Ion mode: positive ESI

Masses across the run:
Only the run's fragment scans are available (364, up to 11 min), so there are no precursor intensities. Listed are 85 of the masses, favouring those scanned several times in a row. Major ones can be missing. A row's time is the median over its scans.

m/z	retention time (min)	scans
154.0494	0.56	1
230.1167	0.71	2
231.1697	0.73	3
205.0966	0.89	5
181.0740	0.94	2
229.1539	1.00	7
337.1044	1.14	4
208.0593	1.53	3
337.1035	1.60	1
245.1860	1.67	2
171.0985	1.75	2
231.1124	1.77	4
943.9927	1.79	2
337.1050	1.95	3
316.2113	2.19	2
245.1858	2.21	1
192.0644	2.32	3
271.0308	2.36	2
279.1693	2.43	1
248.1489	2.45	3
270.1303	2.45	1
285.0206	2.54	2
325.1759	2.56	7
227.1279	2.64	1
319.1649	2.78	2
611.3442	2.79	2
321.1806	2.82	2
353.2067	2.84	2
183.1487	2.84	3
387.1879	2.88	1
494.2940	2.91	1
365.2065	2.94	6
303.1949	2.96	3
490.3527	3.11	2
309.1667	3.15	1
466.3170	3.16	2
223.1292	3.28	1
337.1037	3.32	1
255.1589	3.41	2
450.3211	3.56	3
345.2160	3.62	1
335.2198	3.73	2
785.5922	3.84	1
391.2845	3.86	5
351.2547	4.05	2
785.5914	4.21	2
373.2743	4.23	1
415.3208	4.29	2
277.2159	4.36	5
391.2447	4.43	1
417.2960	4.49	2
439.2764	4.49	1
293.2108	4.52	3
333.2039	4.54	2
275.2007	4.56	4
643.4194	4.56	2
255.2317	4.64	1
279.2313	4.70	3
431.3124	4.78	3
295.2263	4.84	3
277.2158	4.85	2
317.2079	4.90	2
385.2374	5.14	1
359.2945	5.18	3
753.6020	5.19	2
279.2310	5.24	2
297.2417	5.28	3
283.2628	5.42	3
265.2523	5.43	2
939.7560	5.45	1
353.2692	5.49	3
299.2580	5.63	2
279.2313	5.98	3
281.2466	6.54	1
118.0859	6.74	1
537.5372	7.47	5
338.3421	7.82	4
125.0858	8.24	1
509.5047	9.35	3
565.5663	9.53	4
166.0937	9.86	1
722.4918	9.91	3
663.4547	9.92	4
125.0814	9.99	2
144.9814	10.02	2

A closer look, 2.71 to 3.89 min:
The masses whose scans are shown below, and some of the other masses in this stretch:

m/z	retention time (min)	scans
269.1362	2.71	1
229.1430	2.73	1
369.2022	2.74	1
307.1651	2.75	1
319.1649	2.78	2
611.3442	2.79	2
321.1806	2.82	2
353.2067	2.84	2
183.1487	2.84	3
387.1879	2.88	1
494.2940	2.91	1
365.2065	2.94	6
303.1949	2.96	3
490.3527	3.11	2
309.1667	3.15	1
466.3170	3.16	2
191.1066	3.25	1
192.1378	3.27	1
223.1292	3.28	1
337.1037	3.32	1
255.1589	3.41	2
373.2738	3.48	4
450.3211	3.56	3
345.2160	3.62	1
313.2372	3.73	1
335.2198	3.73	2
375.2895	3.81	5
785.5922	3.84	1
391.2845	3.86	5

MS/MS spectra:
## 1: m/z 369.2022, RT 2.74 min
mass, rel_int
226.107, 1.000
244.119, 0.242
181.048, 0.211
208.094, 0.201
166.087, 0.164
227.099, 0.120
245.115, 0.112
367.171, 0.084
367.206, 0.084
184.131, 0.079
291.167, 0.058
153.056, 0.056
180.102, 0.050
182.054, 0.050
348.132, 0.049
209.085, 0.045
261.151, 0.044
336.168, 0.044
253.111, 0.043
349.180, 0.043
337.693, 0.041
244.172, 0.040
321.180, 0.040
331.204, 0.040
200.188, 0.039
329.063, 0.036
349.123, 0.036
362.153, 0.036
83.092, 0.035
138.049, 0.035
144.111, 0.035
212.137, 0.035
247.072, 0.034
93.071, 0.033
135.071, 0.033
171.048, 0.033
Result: Tentative formulas, best first: C18H29N2O6+, score 0.24.

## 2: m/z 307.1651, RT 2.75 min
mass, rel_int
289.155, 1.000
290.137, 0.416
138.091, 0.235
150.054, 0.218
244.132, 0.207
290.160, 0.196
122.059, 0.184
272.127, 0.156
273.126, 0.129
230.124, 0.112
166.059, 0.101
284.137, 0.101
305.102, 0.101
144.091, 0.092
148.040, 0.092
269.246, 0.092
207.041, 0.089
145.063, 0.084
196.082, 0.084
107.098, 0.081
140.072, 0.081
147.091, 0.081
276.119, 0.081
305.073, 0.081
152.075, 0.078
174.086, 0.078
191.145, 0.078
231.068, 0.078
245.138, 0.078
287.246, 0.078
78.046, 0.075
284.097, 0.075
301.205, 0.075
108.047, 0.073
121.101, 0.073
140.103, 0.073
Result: The ion is C16H23N2O4+.
Candidates for C16H22N2O4 [M+H]+, with the chance of each:
Phthoxazolin B, CC(=CC=CC=CC(O)c1cnco1)C(O)C(C)(C)C(N)=O (0.14)
1,4-bis(7-oxoazepan-2-yl)but-2-ene-1,4-dione, O=C1CCCCC(C(=O)C=CC(=O)C2CCCCC(=O)N2)N1 (0.04)
CC(C=CC(N)=O)=CC(C)C(=O)C=CCC1CC(=O)NC1O (in silico) (0.04)
not listed (0.78)
Peaks:
290.137 C16H20NO4+
289.155 C16H21N2O3+
272.127 C16H18NO3+
244.132 C15H18NO2+
150.054 C8H8NO2+
147.091 C9H11N2+
138.091 C8H12NO+
122.059 C7H8NO+
121.101 C9H13+

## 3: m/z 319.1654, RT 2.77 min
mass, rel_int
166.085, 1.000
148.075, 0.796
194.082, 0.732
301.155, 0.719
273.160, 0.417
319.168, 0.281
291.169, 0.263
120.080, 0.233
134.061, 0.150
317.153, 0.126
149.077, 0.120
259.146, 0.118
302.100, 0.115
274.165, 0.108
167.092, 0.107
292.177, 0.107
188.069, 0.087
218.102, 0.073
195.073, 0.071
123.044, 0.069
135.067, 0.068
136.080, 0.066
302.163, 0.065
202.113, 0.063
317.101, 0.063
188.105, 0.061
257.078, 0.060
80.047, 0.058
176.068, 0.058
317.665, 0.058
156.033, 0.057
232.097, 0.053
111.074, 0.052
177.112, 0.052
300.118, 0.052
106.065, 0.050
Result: Ion C17H23N2O4+, likely [M+H]+ of C17H22N2O4; structure open.
Peaks:
319.168 C17H23N2O4+ precursor
301.155 C17H21N2O3+
291.169 C16H23N2O3+
273.160 C16H21N2O2+
232.097 C13H14NO3+
188.069 C11H10NO2+
166.085 C9H12NO2+
148.075 C9H10NO+
123.044 C7H7O2+
120.080 C8H10N+
106.065 C7H8N+

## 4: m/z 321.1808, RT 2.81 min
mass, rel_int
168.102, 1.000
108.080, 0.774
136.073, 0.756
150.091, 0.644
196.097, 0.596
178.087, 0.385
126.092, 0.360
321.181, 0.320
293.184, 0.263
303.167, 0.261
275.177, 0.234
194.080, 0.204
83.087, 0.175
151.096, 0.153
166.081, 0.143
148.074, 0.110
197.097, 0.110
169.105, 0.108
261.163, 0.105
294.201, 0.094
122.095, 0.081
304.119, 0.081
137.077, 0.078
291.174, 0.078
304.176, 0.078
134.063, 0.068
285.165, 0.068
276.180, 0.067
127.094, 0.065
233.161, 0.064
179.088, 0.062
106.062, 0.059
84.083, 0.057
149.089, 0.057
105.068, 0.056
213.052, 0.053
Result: Ion formula probably C17H25N2O4+.
Peaks:
321.181 C17H25N2O4+ precursor
293.184 C16H25N2O3+
275.177 C16H23N2O2+
196.097 C10H14NO3+
194.080 C10H12NO3+
178.087 C10H12NO2+
168.102 C9H14NO2+
150.091 C9H12NO+
148.074 C9H10NO+
126.092 C7H12NO+
122.095 C8H12N+
108.080 C7H10N+

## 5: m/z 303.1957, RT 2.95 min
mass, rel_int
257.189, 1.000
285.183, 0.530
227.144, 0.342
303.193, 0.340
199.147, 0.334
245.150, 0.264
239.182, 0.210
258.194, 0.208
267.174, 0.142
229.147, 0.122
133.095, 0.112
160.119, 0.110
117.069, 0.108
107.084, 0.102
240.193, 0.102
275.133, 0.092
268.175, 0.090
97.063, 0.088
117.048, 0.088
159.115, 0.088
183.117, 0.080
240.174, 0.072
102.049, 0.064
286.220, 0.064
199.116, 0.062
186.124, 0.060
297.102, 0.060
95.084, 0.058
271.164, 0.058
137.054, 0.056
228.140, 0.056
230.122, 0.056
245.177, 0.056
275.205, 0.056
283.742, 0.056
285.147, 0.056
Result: The ion is C19H27O3+.
Peaks:
303.193 C19H27O3+ precursor
285.183 C19H25O2+
267.174 C19H23O+
257.189 C18H25O+
227.144 C16H19O+
199.147 C15H19+
183.117 C14H15+
117.069 C9H9+
95.084 C7H11+

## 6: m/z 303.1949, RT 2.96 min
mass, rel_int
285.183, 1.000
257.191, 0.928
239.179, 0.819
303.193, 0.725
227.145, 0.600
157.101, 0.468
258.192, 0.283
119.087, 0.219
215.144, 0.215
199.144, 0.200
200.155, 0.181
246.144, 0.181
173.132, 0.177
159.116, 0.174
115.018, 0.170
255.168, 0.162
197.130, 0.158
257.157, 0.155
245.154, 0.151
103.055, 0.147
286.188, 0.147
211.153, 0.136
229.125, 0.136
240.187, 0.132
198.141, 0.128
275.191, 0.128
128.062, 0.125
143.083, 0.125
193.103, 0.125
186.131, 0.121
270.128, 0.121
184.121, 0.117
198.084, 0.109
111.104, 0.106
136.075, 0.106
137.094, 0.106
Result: The ion is C19H27O3+.
Candidates for C19H26O3 [M+H]+, with the chance of each:
CC12CCCC3(COC1=O)C1CCC4CC1(CCC23)CC4=O (0.10)
not listed (0.90)
Peaks:
303.193 C19H27O3+ precursor
285.183 C19H25O2+
257.191 C18H25O+
245.154 C16H21O2+
240.187 C18H24+•
239.179 C18H23+
200.155 C15H20+•
198.141 C15H18+•
173.132 C13H17+
159.116 C12H15+
157.101 C12H13+
128.062 C10H8+•
103.055 C8H7+

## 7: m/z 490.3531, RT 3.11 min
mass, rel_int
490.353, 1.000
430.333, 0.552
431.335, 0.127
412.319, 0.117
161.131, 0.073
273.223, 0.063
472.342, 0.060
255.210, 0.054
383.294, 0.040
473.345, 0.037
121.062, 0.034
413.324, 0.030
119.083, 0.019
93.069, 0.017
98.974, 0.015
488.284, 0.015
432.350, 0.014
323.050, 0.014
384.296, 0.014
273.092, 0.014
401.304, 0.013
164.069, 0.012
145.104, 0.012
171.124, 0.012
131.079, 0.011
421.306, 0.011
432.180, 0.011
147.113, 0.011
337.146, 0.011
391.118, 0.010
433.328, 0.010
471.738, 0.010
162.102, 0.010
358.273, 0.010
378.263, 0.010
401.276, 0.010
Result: Ion C29H48NO5+, likely [M+H]+ of C29H47NO5; structure open. Likely class: Steroids and steroid derivatives.
Candidates for C29H47NO5 [M+H]+, with the chance of each:
CC(=O)OC1CC(CO)CNC12OC1CC3C4CCC5CC(O)CCC5(C)C4CCC3(C)C1C2C (in silico) (0.15)
CC(=O)OC1CCC2(C)C(CCC3C2CCC2(C)C3CC3OC4(NCC(CO)CC4O)C(C)C32)C1 (in silico) (0.03)
not listed (0.82)
Peaks:
490.353 C29H48NO5+ precursor
472.342 C29H46NO4+
430.333 C27H44NO3+
412.319 C27H42NO2+
383.294 C26H39O2+
255.210 C19H27+

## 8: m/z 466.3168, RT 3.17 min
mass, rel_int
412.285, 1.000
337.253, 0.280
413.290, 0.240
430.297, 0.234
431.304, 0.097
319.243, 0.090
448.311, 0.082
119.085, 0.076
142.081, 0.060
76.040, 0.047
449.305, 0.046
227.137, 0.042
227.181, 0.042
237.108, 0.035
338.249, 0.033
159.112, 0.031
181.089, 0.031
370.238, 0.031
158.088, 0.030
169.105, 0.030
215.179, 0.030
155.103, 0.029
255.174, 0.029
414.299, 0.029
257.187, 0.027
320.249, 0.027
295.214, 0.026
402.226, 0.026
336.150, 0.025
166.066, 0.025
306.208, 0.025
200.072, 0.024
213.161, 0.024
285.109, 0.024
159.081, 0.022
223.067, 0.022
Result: [M+H]+ of C26H43NO6. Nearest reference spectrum glycocholic acid, CC(CCC(=O)NCC(=O)O)C1CCC2C3C(O)CC4CC(O)CCC4(C)C3CC(O)C12C; the fit is partial, so an isomer is as likely. Ambiguous: glycohyocholic acid (CC(CCC(=O)NCC(=O)O)C1CCC2C3C(O)C(O)C4CC(O)CCC4(C)C3CCC12C) fits too.
Peaks:
412.285 C26H38NO3+
337.253 C24H33O+
319.243 C24H31+
255.174 C18H23O+
215.179 C16H23+

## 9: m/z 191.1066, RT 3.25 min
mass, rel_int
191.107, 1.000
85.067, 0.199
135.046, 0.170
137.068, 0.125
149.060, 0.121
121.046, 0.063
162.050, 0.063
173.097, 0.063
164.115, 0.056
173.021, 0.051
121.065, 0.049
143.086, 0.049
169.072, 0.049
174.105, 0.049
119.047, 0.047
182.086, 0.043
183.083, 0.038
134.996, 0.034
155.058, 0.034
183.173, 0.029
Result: Ion formula probably C12H15O2+.

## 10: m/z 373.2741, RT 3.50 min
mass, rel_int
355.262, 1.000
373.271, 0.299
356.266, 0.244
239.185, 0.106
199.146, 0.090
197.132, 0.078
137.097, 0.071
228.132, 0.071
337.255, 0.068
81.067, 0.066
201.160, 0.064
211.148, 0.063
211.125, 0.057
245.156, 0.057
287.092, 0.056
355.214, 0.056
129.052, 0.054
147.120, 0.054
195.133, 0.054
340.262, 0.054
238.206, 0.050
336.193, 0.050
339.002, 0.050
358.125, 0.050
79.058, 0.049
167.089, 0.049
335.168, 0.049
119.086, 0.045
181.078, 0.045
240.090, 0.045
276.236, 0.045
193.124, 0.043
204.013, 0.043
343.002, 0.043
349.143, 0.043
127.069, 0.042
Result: The ion is C24H37O3+.
Peaks:
373.271 C24H37O3+ precursor
355.262 C24H35O2+
211.148 C16H19+
199.146 C15H19+
197.132 C15H17+
119.086 C9H11+

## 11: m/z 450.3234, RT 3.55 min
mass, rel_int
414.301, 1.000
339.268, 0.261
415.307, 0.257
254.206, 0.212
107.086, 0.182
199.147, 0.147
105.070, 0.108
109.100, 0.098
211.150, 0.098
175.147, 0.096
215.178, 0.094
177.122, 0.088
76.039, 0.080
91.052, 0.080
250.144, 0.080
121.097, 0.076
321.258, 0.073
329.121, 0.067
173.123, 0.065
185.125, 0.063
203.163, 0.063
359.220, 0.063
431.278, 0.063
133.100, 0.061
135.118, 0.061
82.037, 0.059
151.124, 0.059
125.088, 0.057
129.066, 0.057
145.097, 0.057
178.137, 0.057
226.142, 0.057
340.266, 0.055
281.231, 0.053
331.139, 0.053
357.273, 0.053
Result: [M+H]+ of C26H43NO5; best candidate, uncertain: Glycoursodeoxycholic acid, CC(CCC(=O)NCC(=O)O)C1CCC2C3C(O)CC4CC(O)CCC4(C)C3CCC12C.
Candidates for C26H43NO5 [M+H]+, with the chance of each:
Glycoursodeoxycholic acid, CC(CCC(=O)NCC(=O)O)C1CCC2C3C(O)CC4CC(O)CCC4(C)C3CCC12C (0.69)
glycodeoxycholic acid, CC(CCC(=O)NCC(=O)O)C1CCC2C3CCC4CC(O)CCC4(C)C3CC(O)C12C (0.04)
not listed (0.27)
Peaks:
415.307 C26H41NO3+•
414.301 C26H40NO3+
339.268 C24H35O+
321.258 C24H33+
250.144 C14H20NO3+
226.142 C12H20NO3+
215.178 C16H23+
203.163 C11H23O3+
199.147 C15H19+
175.147 C13H19+
109.100 C8H13+
107.086 C8H11+
105.070 C8H9+
76.039 C2H6NO2+

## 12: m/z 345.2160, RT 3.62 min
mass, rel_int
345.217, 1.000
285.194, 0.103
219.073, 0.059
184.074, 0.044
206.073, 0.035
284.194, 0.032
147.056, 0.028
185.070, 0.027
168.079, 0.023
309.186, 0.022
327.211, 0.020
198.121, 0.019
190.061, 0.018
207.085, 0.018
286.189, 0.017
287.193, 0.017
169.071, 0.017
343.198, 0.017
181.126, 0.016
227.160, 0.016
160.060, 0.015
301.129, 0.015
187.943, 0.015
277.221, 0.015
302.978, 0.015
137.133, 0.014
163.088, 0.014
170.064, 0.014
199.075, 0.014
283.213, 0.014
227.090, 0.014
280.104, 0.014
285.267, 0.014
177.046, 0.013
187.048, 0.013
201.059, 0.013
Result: Precursor loses C2H4O2 to 285.194. Fragments with one fitting formula: 137.133 C10H17+.

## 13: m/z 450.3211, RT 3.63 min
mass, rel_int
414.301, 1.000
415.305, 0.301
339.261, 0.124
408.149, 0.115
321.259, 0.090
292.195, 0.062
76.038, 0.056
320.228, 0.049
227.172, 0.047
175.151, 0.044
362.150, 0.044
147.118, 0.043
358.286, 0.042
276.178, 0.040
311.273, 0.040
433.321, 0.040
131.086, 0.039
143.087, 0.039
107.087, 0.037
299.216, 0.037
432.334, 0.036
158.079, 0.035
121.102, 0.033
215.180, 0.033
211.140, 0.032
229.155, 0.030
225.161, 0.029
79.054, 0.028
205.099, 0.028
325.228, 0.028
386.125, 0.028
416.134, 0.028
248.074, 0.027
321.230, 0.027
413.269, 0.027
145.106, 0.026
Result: [M+H]+ of C26H43NO5; best candidate, uncertain: glycodeoxycholic acid, CC(CCC(=O)NCC(=O)O)C1CCC2C3CCC4CC(O)CCC4(C)C3CC(O)C12C. Likely class: Steroids and steroid derivatives.
Candidates for C26H43NO5 [M+H]+, with the chance of each:
glycodeoxycholic acid, CC(CCC(=O)NCC(=O)O)C1CCC2C3CCC4CC(O)CCC4(C)C3CC(O)C12C (0.58)
Glycohyodeoxycholic acid, CC(CCC(=O)NCC(=O)O)C1CCC2C3CC(O)C4CC(O)CCC4(C)C3CCC12C (0.04)
not listed (0.38)
Peaks:
414.301 C26H40NO3+
321.259 C24H33+
311.273 C23H35+
276.178 C13H26NO5+
147.118 C11H15+

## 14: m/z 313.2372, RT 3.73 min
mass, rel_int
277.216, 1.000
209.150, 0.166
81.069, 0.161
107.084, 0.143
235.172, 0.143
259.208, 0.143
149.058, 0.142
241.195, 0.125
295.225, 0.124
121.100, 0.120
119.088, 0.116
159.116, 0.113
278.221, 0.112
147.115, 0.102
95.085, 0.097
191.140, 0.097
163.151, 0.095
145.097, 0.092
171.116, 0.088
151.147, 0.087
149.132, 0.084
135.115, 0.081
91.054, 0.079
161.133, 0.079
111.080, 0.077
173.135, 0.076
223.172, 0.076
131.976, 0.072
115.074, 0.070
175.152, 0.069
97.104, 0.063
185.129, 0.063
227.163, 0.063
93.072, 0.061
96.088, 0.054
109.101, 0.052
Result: The ion is C18H33O4+.
Candidates for C18H34O5 [M+H-H2O]+, with the chance of each:
CCC(O)C(O)CC1C(O)CCC1CCCCCCCC(=O)O (in silico) (0.07)
not listed (0.93)
Peaks:
295.225 C18H31O3+
277.216 C18H29O2+
241.195 C18H25+
227.163 C13H23O3+
171.116 C13H15+
161.133 C12H17+
159.116 C12H15+
151.147 C11H19+
149.132 C11H17+
147.115 C11H15+
135.115 C10H15+
121.100 C9H13+
111.080 C7H11O+
109.101 C8H13+
95.085 C7H11+
91.054 C7H7+
81.069 C6H9+

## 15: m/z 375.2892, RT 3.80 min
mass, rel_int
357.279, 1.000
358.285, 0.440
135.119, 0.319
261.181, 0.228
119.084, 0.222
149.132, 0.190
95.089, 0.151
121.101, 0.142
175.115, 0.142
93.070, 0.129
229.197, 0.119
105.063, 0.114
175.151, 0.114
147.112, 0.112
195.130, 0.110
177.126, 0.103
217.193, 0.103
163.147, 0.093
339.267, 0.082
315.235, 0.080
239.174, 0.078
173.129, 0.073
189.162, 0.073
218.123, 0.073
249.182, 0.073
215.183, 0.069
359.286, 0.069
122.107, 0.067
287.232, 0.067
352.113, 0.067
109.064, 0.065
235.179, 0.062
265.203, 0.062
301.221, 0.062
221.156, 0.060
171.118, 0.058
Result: The ion is C24H39O3+. Likely class: Steroids and steroid derivatives. May be an in-source fragment.
Peaks:
357.279 C24H37O2+
339.267 C24H35O+
217.193 C16H25+
189.162 C14H21+
177.126 C12H17O+
171.118 C13H15+
163.147 C12H19+
149.132 C11H17+
121.101 C9H13+
119.084 C9H11+
109.064 C7H9O+
93.070 C7H9+

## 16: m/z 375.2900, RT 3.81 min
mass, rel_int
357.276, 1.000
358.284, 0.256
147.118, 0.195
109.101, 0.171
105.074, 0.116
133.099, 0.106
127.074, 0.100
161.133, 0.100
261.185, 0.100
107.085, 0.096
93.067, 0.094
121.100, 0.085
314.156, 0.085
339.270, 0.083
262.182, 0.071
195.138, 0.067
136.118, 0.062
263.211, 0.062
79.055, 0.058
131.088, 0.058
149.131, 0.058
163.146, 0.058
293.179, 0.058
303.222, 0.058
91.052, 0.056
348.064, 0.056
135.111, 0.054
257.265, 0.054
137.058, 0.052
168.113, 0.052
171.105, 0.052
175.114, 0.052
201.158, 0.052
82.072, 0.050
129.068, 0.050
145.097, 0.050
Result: The ion is C24H39O3+. May be an in-source fragment.
Peaks:
358.284 C24H38O2+•
357.276 C24H37O2+
339.270 C24H35O+
261.185 C17H25O2+
195.138 C12H19O2+
161.133 C12H17+
149.131 C11H17+
127.074 C7H11O2+
121.100 C9H13+
109.101 C8H13+
107.085 C8H11+
79.055 C6H7+

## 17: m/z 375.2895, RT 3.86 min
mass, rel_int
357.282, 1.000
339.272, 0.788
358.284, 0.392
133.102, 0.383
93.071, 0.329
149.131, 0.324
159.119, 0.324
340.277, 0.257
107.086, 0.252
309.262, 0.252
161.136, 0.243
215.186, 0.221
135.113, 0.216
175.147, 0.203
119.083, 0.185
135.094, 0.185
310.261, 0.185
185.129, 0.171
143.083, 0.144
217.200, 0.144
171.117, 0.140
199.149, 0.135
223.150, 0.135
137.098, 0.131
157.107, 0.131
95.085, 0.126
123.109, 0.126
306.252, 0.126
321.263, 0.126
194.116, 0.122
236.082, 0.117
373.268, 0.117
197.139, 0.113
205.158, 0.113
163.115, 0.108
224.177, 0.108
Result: The ion is C24H39O3+. May be an in-source fragment.

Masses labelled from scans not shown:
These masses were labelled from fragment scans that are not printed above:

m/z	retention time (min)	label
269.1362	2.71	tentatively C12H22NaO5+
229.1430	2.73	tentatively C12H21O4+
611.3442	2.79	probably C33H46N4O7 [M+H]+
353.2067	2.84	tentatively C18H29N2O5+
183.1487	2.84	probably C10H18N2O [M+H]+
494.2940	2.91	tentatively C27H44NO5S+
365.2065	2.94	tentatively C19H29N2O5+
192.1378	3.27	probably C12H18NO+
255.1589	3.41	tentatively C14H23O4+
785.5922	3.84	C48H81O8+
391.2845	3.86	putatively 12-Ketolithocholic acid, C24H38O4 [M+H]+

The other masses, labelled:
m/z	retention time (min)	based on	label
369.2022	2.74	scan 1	unknown
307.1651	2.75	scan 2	C16H23N2O4+
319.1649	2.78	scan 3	probably C17H22N2O4 [M+H]+
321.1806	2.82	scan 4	tentatively C17H25N2O4+
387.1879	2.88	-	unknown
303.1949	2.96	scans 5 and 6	C19H27O3+
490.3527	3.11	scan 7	probably C29H47NO5 [M+H]+
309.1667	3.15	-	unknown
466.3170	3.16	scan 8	tentatively glycocholic acid or an isomer, C26H43NO6 [M+H]+
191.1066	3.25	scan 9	tentatively C12H15O2+
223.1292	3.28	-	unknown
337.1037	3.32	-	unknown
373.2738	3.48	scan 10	C24H37O3+
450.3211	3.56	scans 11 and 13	tentatively Glycoursodeoxycholic acid, C26H43NO5 [M+H]+
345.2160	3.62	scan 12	unknown
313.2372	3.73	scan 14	C18H33O4+
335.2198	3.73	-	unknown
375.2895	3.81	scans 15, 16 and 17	C24H39O3+